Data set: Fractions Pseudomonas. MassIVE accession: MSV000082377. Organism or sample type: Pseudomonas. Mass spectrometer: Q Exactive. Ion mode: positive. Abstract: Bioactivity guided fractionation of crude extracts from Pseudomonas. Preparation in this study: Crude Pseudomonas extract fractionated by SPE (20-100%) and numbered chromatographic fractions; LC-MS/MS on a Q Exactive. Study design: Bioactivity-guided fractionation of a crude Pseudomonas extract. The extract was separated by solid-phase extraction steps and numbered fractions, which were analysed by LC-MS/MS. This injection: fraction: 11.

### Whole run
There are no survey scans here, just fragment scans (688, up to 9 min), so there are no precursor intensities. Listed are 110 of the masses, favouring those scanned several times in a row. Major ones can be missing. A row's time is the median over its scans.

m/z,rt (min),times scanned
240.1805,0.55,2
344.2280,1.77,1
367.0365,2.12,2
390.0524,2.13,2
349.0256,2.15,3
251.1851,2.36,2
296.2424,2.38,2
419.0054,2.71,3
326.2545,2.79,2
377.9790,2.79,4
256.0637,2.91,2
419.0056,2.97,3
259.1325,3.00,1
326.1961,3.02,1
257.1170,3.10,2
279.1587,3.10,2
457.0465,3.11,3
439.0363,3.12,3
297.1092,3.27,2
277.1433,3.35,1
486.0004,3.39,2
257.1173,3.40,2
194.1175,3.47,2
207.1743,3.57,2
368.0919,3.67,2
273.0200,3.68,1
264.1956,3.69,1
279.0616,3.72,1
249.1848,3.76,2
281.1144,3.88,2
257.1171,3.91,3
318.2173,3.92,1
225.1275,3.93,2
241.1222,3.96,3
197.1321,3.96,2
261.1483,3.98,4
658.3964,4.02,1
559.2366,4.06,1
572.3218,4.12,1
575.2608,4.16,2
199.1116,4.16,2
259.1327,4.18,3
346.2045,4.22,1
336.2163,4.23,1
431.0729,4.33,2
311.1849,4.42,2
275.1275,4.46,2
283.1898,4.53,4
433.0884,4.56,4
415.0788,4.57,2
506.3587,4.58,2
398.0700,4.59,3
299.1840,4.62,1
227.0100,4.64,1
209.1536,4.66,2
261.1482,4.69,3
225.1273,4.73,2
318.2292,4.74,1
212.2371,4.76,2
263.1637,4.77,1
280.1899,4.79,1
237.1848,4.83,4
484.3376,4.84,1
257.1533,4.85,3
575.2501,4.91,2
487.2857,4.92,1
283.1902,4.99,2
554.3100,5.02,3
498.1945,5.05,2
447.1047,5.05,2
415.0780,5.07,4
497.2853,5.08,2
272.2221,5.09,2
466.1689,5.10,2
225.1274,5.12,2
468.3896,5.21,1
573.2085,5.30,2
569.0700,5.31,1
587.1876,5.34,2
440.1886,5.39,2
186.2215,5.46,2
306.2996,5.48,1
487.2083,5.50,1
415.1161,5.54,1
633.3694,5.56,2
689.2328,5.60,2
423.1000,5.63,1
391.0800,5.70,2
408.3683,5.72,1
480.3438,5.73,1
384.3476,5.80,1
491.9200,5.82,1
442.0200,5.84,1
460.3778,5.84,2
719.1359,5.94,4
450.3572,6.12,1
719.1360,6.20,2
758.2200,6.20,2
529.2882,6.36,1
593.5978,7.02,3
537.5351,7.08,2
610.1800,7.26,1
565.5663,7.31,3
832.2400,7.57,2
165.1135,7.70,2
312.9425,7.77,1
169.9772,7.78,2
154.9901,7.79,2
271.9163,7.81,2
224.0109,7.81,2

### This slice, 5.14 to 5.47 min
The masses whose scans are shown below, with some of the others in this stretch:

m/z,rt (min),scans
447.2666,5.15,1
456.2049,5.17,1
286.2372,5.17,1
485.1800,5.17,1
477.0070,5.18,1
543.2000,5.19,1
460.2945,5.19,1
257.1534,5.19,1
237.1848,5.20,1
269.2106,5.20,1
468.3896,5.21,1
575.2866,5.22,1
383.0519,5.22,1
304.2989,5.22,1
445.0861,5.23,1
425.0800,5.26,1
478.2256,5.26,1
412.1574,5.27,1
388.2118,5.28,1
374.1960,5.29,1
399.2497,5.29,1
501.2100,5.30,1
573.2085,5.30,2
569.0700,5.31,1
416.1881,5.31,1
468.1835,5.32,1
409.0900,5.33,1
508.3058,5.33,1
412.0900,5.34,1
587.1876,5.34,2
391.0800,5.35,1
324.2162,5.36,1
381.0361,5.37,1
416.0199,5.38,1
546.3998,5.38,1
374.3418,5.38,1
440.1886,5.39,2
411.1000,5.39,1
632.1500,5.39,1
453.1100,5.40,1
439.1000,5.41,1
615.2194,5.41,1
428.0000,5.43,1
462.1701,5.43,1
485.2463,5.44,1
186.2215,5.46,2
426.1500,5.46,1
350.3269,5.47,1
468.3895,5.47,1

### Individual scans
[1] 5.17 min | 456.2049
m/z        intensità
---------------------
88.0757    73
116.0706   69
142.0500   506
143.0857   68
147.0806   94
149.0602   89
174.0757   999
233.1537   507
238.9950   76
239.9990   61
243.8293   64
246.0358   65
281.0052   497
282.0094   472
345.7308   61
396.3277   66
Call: Fragments with one fitting formula: 143.0857 C11H11+, 142.0500 C6H8NO3+, 116.0706 C5H10NO2+, 88.0757 C4H10NO+. Formula: undetermined. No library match.

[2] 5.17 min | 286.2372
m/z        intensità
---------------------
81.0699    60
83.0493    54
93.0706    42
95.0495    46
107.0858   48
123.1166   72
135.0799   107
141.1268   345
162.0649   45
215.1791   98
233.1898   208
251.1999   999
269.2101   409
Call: Ion formula C16H32NO3+; adduct and structure open.
Peak assignments:
m/z 269.2101 C16H29O3+ (NH3 lost)
m/z 251.1999 C16H27O2+ (H2O + NH3 lost)
m/z 233.1898 C16H25O+ (2 H2O + NH3 lost)
m/z 215.1791 C16H23+
m/z 141.1268 C9H17O+
m/z 135.0799 C9H11O+
m/z 123.1166 C9H15+
m/z 107.0858 C8H11+
m/z 95.0495 C6H7O+
m/z 93.0706 C7H9+
m/z 83.0493 C5H7O+
m/z 81.0699 C6H9+

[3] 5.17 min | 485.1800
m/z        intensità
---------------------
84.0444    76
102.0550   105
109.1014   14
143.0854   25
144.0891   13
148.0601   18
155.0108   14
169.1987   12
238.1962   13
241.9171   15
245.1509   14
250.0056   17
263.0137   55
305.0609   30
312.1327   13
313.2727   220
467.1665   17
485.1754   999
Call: Fragments with one fitting formula: 143.0854 C11H11+, 109.1014 C8H13+, 102.0550 C4H8NO2+, 84.0444 C4H6NO+. Formula: undetermined. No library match.

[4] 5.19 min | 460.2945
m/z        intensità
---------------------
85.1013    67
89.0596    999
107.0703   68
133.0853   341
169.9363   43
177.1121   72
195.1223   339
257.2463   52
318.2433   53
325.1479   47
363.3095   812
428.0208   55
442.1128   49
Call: [M+NH4]+ of C20H42O8S; probably CCCCCCCCCCCCOCCOCCOCCOCCOS(=O)(=O)O or a near isomer. Likely class: Organic sulfuric acids and derivatives.
Peak assignments:
m/z 363.3095 C20H43O5+ (H3NO3S lost)
m/z 257.2463 C16H33O2+
m/z 195.1223 C8H19O5+
m/z 177.1121 C8H17O4+
m/z 133.0853 C6H13O3+
m/z 107.0703 C4H11O3+
m/z 89.0596 C4H9O2+
m/z 85.1013 C6H13+

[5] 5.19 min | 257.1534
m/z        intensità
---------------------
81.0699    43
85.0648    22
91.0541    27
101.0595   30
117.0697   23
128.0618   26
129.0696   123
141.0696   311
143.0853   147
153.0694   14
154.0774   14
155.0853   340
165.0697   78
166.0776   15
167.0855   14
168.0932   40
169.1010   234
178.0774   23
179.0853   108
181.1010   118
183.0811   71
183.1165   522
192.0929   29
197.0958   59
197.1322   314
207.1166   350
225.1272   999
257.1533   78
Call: Ion formula C17H21O2+; adduct and structure open.
Peak assignments:
m/z 257.1533 C17H21O2+ (precursor)
m/z 225.1272 C16H17O+ (CH4O lost)
m/z 207.1166 C16H15+
m/z 197.1322 C15H17+ (C2H4O2 lost)
m/z 197.0958 C14H13O+ (C3H8O lost)
m/z 183.1165 C14H15+ (C3H6O2 lost)
m/z 183.0811 C13H11O+ (C4H10O lost)
m/z 181.1010 C14H13+ (C3H8O2 lost)
m/z 179.0853 C14H11+
m/z 169.1010 C13H13+ (C4H8O2 lost)
m/z 155.0853 C12H11+
m/z 143.0853 C11H11+
m/z 141.0696 C11H9+
m/z 129.0696 C10H9+
m/z 81.0699 C6H9+

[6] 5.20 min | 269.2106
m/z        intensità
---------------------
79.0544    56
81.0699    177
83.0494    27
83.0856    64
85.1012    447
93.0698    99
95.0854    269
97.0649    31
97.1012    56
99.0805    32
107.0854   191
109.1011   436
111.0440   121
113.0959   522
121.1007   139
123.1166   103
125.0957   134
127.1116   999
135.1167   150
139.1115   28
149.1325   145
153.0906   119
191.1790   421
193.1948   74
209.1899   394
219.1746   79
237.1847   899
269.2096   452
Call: Ion formula C16H29O3+; adduct and structure open.
Peak assignments:
m/z 269.2096 C16H29O3+ (precursor)
m/z 237.1847 C15H25O2+ (CH4O lost)
m/z 219.1746 C15H23O+
m/z 209.1899 C14H25O+ (C2H4O2 lost)
m/z 193.1948 C14H25+ (C2H4O3 lost)
m/z 191.1790 C14H23+ (C2H6O3 lost)
m/z 153.0906 C9H13O2+
m/z 149.1325 C11H17+
m/z 135.1167 C10H15+
m/z 127.1116 C8H15O+
m/z 125.0957 C8H13O+
m/z 123.1166 C9H15+
m/z 121.1007 C9H13+
m/z 113.0959 C7H13O+
m/z 111.0440 C6H7O2+
m/z 109.1011 C8H13+
m/z 107.0854 C8H11+
m/z 97.1012 C7H13+
m/z 95.0854 C7H11+
m/z 93.0698 C7H9+
m/z 85.1012 C6H13+
m/z 83.0856 C6H11+
m/z 81.0699 C6H9+
m/z 79.0544 C6H7+

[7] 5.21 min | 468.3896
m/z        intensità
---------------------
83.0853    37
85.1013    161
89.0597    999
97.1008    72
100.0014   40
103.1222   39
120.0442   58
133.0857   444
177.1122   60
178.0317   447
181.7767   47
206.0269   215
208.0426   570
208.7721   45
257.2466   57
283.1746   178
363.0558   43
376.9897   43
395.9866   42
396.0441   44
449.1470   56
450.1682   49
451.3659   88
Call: Best ion formula, uncertain: C24H54NO7+.
Structure candidates for C24H50O7 [M+NH4]+, most likely first:
Hexaethylene glycol monododecyl ether, CCCCCCCCCCCCOCCOCCOCCOCCOCCOCCO: 0.18
none of these: 0.82
Peak assignments:
m/z 283.1746 C12H27O7+
m/z 257.2466 C16H33O2+
m/z 97.1008 C7H13+
m/z 85.1013 C6H13+

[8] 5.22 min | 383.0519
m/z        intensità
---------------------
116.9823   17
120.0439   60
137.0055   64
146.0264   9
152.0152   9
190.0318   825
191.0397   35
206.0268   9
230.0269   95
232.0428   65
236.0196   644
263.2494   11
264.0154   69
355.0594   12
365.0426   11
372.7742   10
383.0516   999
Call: Ion C19H15N2O3S2+, likely [M+H]+ of C19H14N2O3S2; structure open.
Structure candidates for C19H14N2O3S2 [M+H]+, most likely first:
O=C1N=C(c2ccccc2O)SC1Cc1csc(-c2ccccc2O)n1 (in silico): 0.08
O=C1N=C(c2ccc(O)cc2)SC1Cc1csc(-c2ccc(O)cc2)n1 (in silico): 0.03
none of these: 0.89
Peak assignments:
m/z 383.0516 C19H15N2O3S2+ (precursor)
m/z 264.0154 C12H10NO2S2+
m/z 236.0196 C11H10NOS2+
m/z 232.0428 C12H10NO2S+
m/z 230.0269 C12H8NO2S+
m/z 190.0318 C10H8NOS+
m/z 137.0055 C7H5OS+
m/z 120.0439 C7H6NO+

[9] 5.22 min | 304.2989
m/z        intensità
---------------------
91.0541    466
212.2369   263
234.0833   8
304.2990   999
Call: Ion formula C21H38N+; adduct and structure open. Likely class: Benzene and substituted derivatives.
Peak assignments:
m/z 304.2990 C21H38N+ (precursor)
m/z 212.2369 C14H30N+ (C7H8 lost)
m/z 91.0541 C7H7+

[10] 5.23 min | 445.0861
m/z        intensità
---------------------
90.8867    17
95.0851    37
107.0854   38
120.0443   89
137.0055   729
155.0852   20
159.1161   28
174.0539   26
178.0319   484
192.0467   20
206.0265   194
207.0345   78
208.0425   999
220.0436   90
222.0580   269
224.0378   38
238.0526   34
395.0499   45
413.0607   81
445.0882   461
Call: Best ion formula, uncertain: C21H21N2O5S2+.
Peak assignments:
m/z 445.0882 C21H21N2O5S2+ (precursor)
m/z 413.0607 C20H17N2O4S2+ (CH4O lost)
m/z 395.0499 C20H15N2O3S2+
m/z 222.0580 C11H12NO2S+
m/z 220.0436 C11H10NO2S+
m/z 208.0425 C10H10NO2S+
m/z 206.0265 C10H8NO2S+
m/z 178.0319 C9H8NOS+
m/z 137.0055 C7H5OS+
m/z 120.0443 C7H6NO+

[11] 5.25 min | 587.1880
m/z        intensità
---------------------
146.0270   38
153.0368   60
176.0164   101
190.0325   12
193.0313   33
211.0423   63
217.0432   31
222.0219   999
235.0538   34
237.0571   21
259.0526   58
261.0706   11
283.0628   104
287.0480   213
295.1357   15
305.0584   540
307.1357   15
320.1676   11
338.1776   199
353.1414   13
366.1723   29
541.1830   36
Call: Ion C29H35N2O7S2+, likely [M+H]+ of C29H34N2O7S2; structure open.
Peak assignments:
m/z 338.1776 C18H28NO3S+
m/z 283.0628 C13H15O5S+
m/z 259.0526 C13H11N2O2S+
m/z 222.0219 C10H8NO3S+
m/z 211.0423 C10H11O3S+
m/z 176.0164 C9H6NOS+
m/z 153.0368 C8H9OS+

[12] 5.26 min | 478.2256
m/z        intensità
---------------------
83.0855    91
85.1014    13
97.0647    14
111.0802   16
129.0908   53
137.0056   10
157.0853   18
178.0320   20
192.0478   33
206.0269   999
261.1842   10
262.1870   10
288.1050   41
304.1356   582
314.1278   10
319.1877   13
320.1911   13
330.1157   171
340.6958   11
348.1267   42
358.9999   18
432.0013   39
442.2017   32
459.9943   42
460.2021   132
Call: Fragments with one fitting formula: 83.0855 C6H11+. Formula candidates: C25H36NO6S+ 0.28; C19H37NNaO11+ 0.13. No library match.

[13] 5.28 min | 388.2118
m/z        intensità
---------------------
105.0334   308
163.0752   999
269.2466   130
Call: Best ion formula, uncertain: C22H30NO5+.
Peak assignments:
m/z 163.0752 C10H11O2+
m/z 105.0334 C7H5O+

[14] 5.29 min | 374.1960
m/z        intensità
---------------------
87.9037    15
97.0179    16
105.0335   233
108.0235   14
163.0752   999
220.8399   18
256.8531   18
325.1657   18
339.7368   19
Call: Best ion formula, uncertain: C21H28NO5+.
Peak assignments:
m/z 163.0752 C10H11O2+
m/z 105.0335 C7H5O+

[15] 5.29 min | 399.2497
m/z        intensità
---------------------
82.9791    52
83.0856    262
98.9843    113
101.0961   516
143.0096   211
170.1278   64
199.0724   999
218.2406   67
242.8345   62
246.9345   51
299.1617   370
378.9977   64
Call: [M+H]+ of C18H39O7P. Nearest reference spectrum Tri(butoxyethyl)phosphate, CCCCOCCOP(=O)(OCCOCCCC)OCCOCCCC; the fit is partial, so an isomer is as likely. Compound class: Organic acids and derivatives > Organic phosphoric acids and derivatives.
Peak assignments:
m/z 299.1617 C12H28O6P+
m/z 199.0724 C6H16O5P+
m/z 143.0096 C2H8O5P+
m/z 101.0961 C6H13O+
m/z 98.9843 H4O4P+
m/z 83.0856 C6H11+

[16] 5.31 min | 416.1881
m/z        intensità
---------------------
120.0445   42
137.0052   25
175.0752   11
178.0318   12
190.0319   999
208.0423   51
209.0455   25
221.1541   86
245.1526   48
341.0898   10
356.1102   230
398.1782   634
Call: Precursor loses H2O to 398.1782. Formula candidates: C17H31NNaO9+ 0.68; C23H30NO4S+ 0.32. Top candidate: [M+Na]+ of C17H31NO9. If C17H31NNaO9+: assigned product ions: 398.1782 C17H29NNaO8+, 245.1526 C16H21O2+, 221.1541 C14H21O2+, 208.0423 C4H11NNaO7+, 190.0319 C4H9NNaO6+, 120.0445 C7H6NO+. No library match.

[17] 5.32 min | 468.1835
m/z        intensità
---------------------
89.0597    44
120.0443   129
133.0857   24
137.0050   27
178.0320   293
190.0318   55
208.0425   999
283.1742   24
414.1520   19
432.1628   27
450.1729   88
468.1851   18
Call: Best ion formula, uncertain: C26H30NO5S+.
Peak assignments:
m/z 468.1851 C26H30NO5S+ (precursor)
m/z 450.1729 C26H28NO4S+ (H2O lost)
m/z 208.0425 C10H10NO2S+
m/z 190.0318 C10H8NOS+
m/z 178.0320 C9H8NOS+
m/z 120.0443 C7H6NO+

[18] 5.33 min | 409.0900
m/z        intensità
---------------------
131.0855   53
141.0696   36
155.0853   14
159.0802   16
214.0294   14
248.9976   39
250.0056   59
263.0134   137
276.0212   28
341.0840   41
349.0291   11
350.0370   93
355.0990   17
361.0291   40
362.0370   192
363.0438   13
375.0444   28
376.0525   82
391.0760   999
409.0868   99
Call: Fragments with one fitting formula: 131.0855 C10H11+. Formula candidates: C23H15F2O5+ 0.15. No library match.

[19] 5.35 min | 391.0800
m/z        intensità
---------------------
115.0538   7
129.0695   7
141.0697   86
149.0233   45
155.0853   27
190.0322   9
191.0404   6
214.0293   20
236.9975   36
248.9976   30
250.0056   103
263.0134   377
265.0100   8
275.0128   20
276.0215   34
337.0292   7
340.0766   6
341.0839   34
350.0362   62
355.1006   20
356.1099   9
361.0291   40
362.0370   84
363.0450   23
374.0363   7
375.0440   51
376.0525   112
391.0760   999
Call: Fragments with one fitting formula: 155.0853 C12H11+, 141.0697 C11H9+. Formula candidates: C14H19N2O9S+ 0.17. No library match.

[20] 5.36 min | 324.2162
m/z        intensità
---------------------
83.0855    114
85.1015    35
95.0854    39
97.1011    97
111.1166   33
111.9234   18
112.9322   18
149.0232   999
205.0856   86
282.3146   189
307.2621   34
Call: Ion C18H30NO4+, likely [M+NH4]+ of C18H26O4; structure open. Likely class: Benzene and substituted derivatives.
Peak assignments:
m/z 149.0232 C8H5O3+
m/z 97.1011 C7H13+
m/z 83.0855 C6H11+

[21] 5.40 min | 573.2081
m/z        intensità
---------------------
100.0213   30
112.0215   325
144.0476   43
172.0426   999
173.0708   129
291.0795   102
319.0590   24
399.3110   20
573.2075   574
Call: Formula candidates: C29H37N2O6S2+ 0.11. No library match.

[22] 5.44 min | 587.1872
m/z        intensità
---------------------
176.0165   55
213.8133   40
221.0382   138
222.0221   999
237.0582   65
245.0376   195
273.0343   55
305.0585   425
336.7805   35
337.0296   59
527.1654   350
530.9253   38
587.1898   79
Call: Ion C29H35N2O7S2+, likely [M+H]+ of C29H34N2O7S2; structure open. A better scan would help confirm this.
Peak assignments:
m/z 587.1898 C29H35N2O7S2+ (precursor)
m/z 527.1654 C27H31N2O5S2+ (C2H4O2 lost)
m/z 337.0296 C14H13N2O4S2+
m/z 237.0582 C12H13O3S+
m/z 222.0221 C10H8NO3S+
m/z 176.0165 C9H6NOS+

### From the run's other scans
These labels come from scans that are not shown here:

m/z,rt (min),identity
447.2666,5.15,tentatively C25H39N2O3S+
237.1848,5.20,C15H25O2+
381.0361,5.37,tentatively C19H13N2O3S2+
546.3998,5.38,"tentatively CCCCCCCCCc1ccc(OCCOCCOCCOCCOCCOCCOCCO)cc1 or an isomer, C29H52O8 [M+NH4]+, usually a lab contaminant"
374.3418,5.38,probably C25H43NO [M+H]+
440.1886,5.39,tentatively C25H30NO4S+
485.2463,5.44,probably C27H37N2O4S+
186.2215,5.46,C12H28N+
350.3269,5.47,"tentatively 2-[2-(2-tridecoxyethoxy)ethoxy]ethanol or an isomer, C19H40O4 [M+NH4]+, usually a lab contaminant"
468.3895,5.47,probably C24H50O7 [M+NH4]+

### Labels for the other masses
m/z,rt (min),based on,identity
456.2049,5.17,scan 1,not assigned
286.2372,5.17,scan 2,C16H32NO3+
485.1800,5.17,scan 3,not assigned
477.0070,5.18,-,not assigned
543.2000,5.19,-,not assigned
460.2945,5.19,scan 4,"likely CCCCCCCCCCCCOCCOCCOCCOCCOS(=O)(=O)O or an isomer, C20H42O8S [M+NH4]+, usually a lab contaminant"
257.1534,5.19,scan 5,C17H21O2+
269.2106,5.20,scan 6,C16H29O3+
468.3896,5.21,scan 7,tentatively C24H54NO7+
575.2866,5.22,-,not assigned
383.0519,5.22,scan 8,probably C19H14N2O3S2 [M+H]+
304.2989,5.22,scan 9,C21H38N+
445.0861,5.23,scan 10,tentatively C21H21N2O5S2+
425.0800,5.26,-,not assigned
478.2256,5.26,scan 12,not assigned
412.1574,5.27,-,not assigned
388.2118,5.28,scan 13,tentatively C22H30NO5+
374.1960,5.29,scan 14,tentatively C21H28NO5+
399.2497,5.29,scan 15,"tentatively Tri(butoxyethyl)phosphate or an isomer, C18H39O7P [M+H]+, usually a lab contaminant"
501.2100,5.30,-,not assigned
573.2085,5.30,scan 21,not assigned
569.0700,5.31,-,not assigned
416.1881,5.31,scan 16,not assigned
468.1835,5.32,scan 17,tentatively C26H30NO5S+
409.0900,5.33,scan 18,not assigned
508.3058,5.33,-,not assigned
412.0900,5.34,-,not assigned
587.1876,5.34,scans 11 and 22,probably C29H34N2O7S2 [M+H]+
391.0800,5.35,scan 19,not assigned
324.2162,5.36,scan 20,probably C18H26O4 [M+NH4]+
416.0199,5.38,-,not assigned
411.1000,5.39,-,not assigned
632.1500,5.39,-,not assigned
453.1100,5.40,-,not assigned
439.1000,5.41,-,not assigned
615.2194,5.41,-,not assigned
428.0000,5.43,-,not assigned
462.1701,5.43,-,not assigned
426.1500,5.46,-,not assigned